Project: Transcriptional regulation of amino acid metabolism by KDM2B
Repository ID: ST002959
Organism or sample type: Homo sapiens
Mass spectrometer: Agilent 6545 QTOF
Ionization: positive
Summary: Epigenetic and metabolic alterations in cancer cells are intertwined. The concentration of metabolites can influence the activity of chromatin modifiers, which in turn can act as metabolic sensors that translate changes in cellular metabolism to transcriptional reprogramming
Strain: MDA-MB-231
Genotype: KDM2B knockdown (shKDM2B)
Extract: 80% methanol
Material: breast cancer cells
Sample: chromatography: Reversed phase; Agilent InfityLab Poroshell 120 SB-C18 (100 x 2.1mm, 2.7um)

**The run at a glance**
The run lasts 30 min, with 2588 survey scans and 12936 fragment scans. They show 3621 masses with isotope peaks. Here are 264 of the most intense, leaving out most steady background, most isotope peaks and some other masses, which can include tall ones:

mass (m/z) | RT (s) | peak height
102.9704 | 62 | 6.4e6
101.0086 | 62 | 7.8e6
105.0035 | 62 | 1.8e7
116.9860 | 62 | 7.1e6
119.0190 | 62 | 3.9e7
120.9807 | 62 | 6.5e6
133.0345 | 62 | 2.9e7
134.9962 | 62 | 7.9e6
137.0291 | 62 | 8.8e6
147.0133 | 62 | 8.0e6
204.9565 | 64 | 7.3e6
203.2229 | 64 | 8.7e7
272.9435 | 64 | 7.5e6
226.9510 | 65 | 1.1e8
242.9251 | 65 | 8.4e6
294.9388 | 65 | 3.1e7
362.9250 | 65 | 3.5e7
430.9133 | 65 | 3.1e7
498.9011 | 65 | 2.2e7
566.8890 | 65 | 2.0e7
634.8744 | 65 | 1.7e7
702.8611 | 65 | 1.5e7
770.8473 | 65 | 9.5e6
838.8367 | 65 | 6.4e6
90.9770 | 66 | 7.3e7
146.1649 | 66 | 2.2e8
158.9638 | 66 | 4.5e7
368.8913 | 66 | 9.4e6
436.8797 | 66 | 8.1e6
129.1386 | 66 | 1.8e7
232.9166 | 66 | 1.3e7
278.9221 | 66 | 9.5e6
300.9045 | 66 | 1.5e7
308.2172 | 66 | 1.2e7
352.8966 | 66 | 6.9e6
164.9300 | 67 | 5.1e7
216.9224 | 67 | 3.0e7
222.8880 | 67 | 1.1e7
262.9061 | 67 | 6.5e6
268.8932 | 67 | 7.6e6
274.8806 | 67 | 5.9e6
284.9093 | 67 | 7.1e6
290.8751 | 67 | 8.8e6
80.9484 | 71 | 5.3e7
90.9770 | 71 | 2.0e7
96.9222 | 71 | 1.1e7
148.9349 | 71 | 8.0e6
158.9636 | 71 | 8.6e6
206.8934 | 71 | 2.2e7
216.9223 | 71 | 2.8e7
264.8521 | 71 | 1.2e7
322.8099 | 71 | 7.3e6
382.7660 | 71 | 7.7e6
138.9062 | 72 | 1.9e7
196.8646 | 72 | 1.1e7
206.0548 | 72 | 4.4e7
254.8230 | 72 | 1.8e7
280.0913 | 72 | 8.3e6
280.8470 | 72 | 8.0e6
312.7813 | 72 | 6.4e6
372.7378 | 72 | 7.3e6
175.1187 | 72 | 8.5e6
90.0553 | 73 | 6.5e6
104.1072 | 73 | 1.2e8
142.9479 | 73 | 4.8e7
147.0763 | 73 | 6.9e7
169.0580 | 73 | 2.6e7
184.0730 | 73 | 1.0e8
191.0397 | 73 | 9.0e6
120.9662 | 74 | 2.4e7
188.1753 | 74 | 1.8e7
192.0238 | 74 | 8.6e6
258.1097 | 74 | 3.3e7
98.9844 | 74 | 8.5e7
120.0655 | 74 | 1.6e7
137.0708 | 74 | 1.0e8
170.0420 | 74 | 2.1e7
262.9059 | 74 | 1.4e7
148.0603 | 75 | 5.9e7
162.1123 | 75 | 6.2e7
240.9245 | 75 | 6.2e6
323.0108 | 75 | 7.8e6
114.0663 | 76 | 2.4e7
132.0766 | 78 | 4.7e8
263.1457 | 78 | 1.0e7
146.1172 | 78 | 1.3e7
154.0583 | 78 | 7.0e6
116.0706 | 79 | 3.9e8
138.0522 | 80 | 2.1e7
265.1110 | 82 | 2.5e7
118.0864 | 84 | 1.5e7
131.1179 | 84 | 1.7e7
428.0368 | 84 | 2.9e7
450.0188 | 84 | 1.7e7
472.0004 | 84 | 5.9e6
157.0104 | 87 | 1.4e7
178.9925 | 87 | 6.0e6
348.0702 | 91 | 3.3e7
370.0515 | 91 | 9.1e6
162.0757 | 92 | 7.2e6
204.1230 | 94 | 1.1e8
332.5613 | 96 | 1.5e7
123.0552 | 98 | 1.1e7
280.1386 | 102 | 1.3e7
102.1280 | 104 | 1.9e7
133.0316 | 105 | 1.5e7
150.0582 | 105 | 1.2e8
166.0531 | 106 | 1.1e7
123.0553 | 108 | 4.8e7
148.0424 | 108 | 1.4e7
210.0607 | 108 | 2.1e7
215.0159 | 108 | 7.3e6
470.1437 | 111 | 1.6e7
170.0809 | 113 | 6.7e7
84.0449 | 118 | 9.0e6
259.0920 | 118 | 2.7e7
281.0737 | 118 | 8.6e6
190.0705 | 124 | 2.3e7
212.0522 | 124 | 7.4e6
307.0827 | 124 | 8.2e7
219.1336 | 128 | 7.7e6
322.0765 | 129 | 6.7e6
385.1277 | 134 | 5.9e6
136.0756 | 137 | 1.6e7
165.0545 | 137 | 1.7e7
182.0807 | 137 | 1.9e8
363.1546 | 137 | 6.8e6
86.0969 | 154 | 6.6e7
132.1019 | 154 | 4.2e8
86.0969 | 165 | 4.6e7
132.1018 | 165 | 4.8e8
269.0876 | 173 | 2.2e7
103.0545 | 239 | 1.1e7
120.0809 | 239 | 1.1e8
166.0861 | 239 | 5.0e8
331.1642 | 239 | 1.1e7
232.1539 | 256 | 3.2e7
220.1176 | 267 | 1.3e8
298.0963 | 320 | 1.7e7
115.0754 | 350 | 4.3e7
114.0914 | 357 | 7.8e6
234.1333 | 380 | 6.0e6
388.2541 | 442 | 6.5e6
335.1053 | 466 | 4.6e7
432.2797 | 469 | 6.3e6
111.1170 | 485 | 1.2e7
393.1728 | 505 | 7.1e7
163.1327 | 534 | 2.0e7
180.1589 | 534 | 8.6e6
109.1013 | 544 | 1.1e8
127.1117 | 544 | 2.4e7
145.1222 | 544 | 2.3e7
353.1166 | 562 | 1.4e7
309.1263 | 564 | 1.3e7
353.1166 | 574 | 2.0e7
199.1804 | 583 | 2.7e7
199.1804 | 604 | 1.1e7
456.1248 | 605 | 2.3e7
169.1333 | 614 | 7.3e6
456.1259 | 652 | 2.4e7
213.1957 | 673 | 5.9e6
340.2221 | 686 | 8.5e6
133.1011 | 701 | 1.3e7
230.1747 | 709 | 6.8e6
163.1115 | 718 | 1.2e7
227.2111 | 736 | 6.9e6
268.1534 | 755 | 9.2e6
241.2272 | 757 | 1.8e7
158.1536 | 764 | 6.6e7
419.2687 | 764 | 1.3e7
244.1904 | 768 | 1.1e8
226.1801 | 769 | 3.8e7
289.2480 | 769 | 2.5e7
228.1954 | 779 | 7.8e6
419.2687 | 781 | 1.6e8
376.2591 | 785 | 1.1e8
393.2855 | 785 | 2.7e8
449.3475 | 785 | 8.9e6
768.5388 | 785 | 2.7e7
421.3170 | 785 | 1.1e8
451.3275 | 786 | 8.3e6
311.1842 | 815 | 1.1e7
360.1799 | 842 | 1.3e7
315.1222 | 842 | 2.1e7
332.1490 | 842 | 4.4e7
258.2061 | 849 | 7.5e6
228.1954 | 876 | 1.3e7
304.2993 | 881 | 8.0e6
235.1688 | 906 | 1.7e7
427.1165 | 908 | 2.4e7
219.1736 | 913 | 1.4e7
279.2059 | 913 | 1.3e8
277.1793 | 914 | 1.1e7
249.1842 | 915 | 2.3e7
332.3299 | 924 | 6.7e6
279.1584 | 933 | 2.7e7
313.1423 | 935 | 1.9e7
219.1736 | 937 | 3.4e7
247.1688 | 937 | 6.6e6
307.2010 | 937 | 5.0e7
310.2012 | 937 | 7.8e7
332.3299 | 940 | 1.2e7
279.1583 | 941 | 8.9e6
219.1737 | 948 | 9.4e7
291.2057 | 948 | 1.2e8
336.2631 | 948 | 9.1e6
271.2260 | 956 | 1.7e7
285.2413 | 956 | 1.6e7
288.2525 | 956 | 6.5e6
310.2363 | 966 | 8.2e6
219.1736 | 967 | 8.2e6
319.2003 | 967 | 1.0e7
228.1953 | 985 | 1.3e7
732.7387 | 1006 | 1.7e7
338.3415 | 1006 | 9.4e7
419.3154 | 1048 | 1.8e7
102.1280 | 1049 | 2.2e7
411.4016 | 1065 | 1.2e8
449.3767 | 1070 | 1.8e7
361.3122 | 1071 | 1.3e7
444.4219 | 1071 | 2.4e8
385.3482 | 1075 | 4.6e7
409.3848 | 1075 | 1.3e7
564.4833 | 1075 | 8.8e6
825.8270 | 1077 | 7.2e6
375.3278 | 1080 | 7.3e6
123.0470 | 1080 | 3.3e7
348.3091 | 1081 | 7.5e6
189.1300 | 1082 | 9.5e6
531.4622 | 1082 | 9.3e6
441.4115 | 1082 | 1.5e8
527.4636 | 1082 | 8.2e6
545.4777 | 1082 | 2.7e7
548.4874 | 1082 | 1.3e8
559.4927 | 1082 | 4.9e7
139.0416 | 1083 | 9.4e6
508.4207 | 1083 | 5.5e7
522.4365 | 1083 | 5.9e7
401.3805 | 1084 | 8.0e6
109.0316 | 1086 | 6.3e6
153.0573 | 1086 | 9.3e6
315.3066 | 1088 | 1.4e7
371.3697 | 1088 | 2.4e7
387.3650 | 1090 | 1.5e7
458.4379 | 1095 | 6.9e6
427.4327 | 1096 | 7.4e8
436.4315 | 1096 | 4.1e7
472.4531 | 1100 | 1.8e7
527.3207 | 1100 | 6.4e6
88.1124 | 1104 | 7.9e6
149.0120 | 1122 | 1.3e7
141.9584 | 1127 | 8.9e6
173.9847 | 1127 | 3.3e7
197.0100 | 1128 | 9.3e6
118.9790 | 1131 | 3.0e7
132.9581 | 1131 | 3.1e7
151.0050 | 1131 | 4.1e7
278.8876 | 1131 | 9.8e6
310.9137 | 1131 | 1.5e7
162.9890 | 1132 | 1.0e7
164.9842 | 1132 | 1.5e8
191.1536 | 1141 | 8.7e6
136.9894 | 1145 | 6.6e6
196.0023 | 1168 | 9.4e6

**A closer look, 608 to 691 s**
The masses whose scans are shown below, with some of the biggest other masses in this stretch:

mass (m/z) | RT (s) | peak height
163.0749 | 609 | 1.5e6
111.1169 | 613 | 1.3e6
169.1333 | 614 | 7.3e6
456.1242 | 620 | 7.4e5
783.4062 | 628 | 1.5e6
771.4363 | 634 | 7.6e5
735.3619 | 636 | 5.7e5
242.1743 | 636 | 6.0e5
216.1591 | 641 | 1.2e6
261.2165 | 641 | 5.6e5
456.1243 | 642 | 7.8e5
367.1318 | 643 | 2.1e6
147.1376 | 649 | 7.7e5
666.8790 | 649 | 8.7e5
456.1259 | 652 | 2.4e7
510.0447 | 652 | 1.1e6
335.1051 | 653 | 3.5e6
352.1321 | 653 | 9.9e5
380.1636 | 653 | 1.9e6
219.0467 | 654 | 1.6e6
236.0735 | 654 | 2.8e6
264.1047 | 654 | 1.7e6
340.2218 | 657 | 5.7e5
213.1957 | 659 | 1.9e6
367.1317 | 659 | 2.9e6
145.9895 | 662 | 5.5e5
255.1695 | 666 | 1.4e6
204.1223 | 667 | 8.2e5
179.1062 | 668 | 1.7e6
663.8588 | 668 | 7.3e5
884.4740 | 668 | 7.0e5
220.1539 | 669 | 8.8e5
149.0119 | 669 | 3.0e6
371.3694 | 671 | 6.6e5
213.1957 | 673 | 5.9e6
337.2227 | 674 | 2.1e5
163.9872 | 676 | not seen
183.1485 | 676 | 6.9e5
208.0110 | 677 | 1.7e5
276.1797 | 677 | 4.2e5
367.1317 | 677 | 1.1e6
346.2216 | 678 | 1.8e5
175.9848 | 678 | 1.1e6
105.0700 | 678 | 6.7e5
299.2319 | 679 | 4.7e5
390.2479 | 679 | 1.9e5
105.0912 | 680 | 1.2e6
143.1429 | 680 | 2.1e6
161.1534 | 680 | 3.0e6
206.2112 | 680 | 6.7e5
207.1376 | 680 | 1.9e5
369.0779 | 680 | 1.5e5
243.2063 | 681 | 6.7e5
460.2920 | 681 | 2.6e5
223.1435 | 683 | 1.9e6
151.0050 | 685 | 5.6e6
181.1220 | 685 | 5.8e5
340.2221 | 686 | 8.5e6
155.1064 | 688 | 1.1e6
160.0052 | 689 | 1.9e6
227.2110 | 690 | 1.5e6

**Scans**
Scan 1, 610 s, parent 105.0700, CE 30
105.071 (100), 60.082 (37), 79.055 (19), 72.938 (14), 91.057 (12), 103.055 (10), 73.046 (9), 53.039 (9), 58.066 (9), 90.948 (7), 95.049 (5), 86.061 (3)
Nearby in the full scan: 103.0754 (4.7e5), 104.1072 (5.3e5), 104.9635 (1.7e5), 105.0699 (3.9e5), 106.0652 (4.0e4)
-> Tentative composition C8H9+.

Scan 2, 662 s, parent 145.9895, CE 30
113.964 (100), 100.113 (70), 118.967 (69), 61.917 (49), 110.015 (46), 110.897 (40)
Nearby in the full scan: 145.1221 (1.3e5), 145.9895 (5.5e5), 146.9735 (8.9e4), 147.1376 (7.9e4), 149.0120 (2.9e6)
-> Likely inorganic or metal-containing ion. (p = 0.65)

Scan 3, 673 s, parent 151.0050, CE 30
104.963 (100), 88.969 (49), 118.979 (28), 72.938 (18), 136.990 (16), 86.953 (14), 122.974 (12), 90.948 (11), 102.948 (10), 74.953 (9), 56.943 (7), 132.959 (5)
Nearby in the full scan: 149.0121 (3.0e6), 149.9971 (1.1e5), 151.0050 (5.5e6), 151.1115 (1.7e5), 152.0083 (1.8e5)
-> Likely inorganic or metal-containing ion. (p = 0.80)

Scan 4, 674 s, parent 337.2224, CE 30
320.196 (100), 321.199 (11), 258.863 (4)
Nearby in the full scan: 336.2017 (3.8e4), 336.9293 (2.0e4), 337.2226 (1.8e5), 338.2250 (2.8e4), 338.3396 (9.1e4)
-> Tentative composition C17H29N4O3+. This ion alone may not settle the call.

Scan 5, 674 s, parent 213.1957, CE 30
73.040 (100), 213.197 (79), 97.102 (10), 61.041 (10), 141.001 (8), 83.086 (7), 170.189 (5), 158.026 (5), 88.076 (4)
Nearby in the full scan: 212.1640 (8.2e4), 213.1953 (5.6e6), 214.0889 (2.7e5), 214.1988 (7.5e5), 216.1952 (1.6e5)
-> Likely formula C12H24N2O ([M+H]+, ion C12H25N2O+). (p = 0.76).
Peaks: 73.040 = C2H5N2O+; 83.086 = C6H11+; 88.076 = C4H10NO+; 97.102 = C7H13+; 213.197 = C12H25N2O+ precursor
Possible structures for C12H24N2O [M+H]+ (probability): CCCCCCCCC=CCNC(N)=O (in silico) (0.11); 5-nonyl-4,5-dihydro-1,3-oxazol-2-amine, CCCCCCCCCC1CN=C(N)O1 (0.03); something else (0.86)

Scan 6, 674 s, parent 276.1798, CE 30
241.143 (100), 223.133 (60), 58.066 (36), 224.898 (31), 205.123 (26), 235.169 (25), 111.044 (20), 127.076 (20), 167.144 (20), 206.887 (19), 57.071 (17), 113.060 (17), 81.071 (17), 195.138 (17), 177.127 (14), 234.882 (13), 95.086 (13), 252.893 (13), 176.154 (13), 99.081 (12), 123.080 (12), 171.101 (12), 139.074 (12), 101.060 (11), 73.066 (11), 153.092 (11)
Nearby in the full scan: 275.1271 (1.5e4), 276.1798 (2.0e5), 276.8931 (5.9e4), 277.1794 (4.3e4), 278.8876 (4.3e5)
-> The ion is C13H26NO5+. (p = 1.00).
Peaks: 57.071 = C4H9+; 73.066 = C4H9O+; 81.071 = C6H9+; 95.086 = C7H11+; 99.081 = C6H11O+; 101.060 = C5H9O2+; 111.044 = C6H7O2+; 113.060 = C6H9O2+; 123.080 = C8H11O+; 127.076 = C7H11O2+; 167.144 = C11H19O+; 195.138 = C12H19O2+; 205.123 = C13H17O2+; 223.133 = C13H19O3+ loss of 2 H2O + NH3

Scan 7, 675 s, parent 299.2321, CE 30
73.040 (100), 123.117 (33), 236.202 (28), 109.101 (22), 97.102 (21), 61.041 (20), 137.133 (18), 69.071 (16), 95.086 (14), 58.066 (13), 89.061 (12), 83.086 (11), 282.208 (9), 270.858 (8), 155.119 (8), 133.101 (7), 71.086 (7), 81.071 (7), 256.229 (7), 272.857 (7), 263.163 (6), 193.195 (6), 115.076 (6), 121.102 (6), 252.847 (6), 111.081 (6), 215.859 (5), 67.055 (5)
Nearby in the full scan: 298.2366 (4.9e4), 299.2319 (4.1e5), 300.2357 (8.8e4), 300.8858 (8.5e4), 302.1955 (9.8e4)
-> Tentative composition C16H31N2O3+. (p = 0.68).
Peaks: 58.066 = C3H8N+; 67.055 = C5H7+; 69.071 = C5H9+; 71.086 = C5H11+; 73.040 = C2H5N2O+; 81.071 = C6H9+; 83.086 = C6H11+; 95.086 = C7H11+; 97.102 = C7H13+; 109.101 = C8H13+; 111.081 = C7H11O+; 115.076 = C6H11O2+; 121.102 = C9H13+; 123.117 = C9H15+; 133.101 = C10H13+; 137.133 = C10H17+; 155.119 = C8H15N2O+; 193.195 = C14H25+; 236.202 = C15H26NO+ loss of CH5NO2; 256.229 = C15H30NO2+ loss of HNCO; 282.208 = C16H28NO3+ loss of NH3

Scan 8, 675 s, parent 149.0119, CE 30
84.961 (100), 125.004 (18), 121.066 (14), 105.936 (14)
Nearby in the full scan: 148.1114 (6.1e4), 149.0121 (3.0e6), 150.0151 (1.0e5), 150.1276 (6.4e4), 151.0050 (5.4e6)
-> Likely inorganic or metal-containing ion. (p = 0.65)

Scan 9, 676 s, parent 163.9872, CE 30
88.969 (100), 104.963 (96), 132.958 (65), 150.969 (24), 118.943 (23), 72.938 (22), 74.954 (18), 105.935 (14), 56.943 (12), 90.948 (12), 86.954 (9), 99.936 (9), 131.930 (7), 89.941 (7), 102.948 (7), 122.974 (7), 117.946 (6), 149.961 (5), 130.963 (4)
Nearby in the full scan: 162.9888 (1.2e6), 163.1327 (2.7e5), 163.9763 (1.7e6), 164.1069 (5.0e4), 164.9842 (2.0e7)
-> Likely inorganic or metal-containing ion. (p = 0.80)

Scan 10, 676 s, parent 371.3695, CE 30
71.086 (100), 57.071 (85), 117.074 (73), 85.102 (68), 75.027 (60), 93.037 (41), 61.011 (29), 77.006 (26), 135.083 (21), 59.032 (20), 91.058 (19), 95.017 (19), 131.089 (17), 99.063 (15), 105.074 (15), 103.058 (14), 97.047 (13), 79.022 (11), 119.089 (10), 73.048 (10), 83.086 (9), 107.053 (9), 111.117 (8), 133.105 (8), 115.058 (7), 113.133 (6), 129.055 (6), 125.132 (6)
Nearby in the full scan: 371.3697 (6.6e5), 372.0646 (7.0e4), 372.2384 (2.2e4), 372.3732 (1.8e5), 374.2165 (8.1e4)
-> Small ions: 129.055 C6H9O3+, 125.132 C9H17+, 113.133 C8H17+, 111.117 C8H15+, 85.102 C6H13+, 83.086 C6H11+, 71.086 C5H11+.

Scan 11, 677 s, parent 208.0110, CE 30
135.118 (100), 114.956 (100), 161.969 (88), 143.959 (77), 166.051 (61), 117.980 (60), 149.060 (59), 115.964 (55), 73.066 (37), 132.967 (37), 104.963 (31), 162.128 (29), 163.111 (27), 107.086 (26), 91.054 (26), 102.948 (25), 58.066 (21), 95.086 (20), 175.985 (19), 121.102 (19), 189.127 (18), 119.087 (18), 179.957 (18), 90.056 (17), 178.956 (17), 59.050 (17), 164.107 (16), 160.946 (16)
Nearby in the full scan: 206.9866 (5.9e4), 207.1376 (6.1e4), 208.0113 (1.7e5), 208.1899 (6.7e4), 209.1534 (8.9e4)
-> Probably not a sample metabolite as such: nickel adduct ion, NiC6H11N2ONa+. (p = 0.50)

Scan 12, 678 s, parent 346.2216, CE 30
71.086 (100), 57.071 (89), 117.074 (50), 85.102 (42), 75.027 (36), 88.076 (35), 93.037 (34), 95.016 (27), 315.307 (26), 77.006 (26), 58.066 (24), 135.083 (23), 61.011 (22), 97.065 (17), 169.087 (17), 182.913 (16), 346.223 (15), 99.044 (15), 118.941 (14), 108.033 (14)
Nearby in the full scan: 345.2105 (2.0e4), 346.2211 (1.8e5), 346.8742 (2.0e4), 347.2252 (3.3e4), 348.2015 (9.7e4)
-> Tentative composition C17H32NO6+. This scan alone may not settle the call. (p = 0.78).
Peaks: 57.071 = C4H9+; 58.066 = C3H8N+; 71.086 = C5H11+; 85.102 = C6H13+; 88.076 = C4H10NO+; 97.065 = C6H9O+; 99.044 = C5H7O2+; 169.087 = C9H13O3+; 346.223 = C17H32NO6+ precursor
Possible structures for C17H28O6 [M+NH4]+ (probability): Cyclohexane-1,2-dicarboxylic mono carboxyisooctyl ester, CC(CCCOC(=O)C1CCCCC1C(=O)O)CCCC(=O)O (0.18); something else (0.82)

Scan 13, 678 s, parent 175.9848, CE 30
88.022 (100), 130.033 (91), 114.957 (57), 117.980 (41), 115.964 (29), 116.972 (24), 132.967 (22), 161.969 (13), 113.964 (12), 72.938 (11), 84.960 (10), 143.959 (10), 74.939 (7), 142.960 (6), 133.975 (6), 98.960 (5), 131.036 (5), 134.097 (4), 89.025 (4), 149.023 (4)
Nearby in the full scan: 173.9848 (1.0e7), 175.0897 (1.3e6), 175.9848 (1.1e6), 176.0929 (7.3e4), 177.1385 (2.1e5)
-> Losses from the precursor: CH4O to 143.959, C2H4O2 to 115.964.

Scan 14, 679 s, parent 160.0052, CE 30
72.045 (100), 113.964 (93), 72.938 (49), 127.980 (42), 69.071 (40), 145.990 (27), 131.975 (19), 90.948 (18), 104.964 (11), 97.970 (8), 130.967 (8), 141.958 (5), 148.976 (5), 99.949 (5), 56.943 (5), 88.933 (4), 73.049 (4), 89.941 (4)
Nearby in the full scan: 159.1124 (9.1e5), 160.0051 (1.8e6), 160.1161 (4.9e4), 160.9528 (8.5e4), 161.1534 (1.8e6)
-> Likely inorganic or metal-containing ion. (p = 0.80)

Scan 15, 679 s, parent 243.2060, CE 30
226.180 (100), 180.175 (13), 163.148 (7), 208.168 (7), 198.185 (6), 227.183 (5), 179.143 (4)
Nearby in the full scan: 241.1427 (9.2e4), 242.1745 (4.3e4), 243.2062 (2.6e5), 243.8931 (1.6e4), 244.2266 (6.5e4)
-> Tentative composition C13H27N2O2+. The call may need more than this one scan.

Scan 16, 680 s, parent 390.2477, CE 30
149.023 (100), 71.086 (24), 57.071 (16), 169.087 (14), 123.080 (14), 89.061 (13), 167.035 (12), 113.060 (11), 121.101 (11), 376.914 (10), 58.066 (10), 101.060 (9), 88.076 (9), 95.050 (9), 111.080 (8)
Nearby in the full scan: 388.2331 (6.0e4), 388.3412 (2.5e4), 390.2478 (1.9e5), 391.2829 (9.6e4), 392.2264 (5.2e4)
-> The ion is C19H36NO7+. This scan alone may not settle the call. (p = 0.95).
Peaks: 57.071 = C4H9+; 71.086 = C5H11+; 89.061 = C4H9O2+; 95.050 = C6H7O+; 101.060 = C5H9O2+; 111.080 = C7H11O+; 113.060 = C6H9O2+; 121.101 = C9H13+; 123.080 = C8H11O+; 149.023 = C8H5O3+; 167.035 = C8H7O4+; 169.087 = C9H13O3+

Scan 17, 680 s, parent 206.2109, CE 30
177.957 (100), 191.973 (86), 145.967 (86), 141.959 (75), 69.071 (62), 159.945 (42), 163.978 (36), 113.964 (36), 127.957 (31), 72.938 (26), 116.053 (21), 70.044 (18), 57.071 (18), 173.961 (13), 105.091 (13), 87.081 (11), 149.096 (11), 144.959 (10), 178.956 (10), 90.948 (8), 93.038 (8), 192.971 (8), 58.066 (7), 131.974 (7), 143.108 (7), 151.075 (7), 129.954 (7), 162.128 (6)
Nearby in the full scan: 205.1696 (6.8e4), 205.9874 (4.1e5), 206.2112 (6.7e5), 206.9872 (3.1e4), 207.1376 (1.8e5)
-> Likely formula C11H24O2 ([M+NH4]+, ion C11H28NO2+). Much of the strong signal is not assigned to this ion.

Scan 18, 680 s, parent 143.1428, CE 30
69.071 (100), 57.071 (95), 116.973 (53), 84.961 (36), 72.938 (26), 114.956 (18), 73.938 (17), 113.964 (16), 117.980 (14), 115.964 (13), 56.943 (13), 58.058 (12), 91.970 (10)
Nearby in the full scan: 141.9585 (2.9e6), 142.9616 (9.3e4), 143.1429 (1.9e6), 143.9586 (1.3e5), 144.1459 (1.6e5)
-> The ion is C9H19O+. This ion alone may not settle the call.

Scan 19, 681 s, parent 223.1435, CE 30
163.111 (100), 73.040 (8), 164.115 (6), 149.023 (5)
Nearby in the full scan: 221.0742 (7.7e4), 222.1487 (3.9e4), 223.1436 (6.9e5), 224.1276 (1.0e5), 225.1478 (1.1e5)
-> Tentative composition C12H19N2O2+. The call may need more than this one scan.

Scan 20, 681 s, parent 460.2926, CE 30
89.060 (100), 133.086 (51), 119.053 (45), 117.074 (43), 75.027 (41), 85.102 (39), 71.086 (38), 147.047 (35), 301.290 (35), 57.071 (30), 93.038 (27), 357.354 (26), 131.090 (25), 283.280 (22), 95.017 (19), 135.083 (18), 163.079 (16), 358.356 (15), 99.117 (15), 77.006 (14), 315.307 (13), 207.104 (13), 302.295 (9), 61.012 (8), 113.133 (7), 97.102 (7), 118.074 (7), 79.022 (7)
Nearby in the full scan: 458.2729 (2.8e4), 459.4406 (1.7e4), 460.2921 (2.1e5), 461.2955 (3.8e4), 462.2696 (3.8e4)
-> Small ions: 133.086 C6H13O3+, 113.133 C8H17+, 99.117 C7H15+, 97.102 C7H13+, 89.060 C4H9O2+, 85.102 C6H13+, 71.086 C5H11+.

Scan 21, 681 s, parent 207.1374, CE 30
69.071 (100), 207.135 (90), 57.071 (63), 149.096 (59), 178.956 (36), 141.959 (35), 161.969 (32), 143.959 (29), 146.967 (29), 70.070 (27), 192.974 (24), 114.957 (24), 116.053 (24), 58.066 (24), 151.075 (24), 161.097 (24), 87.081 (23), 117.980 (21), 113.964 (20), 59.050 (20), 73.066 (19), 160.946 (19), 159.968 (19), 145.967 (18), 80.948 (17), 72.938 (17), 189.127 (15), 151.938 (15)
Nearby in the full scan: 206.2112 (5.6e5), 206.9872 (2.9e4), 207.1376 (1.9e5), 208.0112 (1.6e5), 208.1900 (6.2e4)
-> Losses from the precursor: H2O to 189.127, C2H6O to 161.097, C4H8 to 151.075. Small ions: 87.081 C5H11O+, 73.066 C4H9O+, 69.071 C5H9+, 58.066 C3H8N+.

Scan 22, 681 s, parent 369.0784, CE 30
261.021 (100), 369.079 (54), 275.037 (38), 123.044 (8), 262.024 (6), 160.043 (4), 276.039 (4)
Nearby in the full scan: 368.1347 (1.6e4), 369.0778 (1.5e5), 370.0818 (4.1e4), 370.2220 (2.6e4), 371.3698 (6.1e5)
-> Tentative composition C20H17O5S+. (p = 0.62).
Peaks: 123.044 = C7H7O2+; 261.021 = C13H9O4S+; 369.079 = C20H17O5S+ precursor
Possible structures for C20H16O5S [M+H]+ (probability): Cc1cc(C(=C2C=CC(=O)C=C2)c2ccccc2S(=O)(=O)O)ccc1O (0.09); COc1ccc(C(=C2C=CC(=O)C=C2)c2ccccc2S(=O)(=O)O)cc1 (in silico) (0.07); something else (0.84)

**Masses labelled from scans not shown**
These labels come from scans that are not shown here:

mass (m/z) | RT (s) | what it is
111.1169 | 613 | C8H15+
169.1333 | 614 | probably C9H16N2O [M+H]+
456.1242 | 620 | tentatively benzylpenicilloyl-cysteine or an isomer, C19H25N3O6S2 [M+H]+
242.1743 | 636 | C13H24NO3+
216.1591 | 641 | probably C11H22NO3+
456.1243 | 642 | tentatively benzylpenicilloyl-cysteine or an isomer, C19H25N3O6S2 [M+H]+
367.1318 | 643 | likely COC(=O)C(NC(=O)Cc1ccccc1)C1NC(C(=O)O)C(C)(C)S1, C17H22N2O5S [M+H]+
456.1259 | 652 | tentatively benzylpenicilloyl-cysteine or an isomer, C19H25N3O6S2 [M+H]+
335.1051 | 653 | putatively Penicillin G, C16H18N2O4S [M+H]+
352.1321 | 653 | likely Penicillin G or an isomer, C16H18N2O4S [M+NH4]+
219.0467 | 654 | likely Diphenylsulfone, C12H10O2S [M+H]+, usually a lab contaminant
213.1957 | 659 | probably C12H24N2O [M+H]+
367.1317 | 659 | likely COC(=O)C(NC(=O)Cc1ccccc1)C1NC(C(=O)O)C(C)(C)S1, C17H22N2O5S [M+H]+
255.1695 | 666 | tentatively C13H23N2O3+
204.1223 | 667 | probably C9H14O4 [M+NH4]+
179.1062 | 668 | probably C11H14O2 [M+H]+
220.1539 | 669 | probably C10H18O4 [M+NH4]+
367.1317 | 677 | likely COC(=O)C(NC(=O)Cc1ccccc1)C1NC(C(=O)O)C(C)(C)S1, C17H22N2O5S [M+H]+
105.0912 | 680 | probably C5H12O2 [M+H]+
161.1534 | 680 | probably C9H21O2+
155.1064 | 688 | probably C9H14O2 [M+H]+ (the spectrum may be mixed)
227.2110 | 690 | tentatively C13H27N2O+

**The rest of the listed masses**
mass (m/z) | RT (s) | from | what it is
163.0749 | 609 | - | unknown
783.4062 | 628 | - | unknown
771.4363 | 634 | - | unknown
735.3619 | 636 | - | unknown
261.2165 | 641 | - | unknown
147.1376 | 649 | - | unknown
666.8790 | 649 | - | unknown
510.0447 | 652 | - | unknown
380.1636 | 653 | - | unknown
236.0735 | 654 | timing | probably [M+NH4]+ of the molecule that gives 219.0467 (likely Diphenylsulfone), usually a lab contaminant
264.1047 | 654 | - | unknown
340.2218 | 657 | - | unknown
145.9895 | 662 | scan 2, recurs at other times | probably an inorganic or metal-containing ion (perhaps background, or a peak's tail)
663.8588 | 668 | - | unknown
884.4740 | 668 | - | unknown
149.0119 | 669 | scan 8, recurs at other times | probably an inorganic or metal-containing ion (perhaps background, or a peak's tail)
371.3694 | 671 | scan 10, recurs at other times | unknown (perhaps background, or a peak's tail)
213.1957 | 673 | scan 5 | probably C12H24N2O [M+H]+
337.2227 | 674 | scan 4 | tentatively C17H29N4O3+
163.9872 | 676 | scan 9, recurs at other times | probably an inorganic or metal-containing ion (not in the survey scan, so doubtful) (perhaps background, or a peak's tail)
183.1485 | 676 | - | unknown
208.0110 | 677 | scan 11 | probably a nickel adduct ion
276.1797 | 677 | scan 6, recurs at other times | C13H26NO5+ (perhaps background, or a peak's tail)
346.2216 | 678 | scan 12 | tentatively C17H32NO6+
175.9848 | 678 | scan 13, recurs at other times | unknown (perhaps background, or a peak's tail)
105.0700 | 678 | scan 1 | tentatively C8H9+
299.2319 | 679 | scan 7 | tentatively C16H31N2O3+
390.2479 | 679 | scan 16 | probably C19H36NO7+
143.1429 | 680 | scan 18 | probably C9H19O+
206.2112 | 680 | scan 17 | probably C11H24O2 [M+NH4]+ (the spectrum may be mixed)
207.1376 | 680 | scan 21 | unknown
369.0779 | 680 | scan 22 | tentatively C20H17O5S+
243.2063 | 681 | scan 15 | tentatively C13H27N2O2+
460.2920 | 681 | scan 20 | unknown
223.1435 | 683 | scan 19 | tentatively C12H19N2O2+
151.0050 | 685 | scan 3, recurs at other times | probably an inorganic or metal-containing ion (perhaps background, or a peak's tail)
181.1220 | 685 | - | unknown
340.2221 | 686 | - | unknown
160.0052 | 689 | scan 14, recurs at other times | probably an inorganic or metal-containing ion (perhaps background, or a peak's tail)

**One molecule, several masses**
- At 654 s, 2 masses probably come from one molecule, likely Diphenylsulfone (C12H10O2S), usually a lab contaminant: 219.0467 [M+H]+ and 236.0735 [M+NH4]+.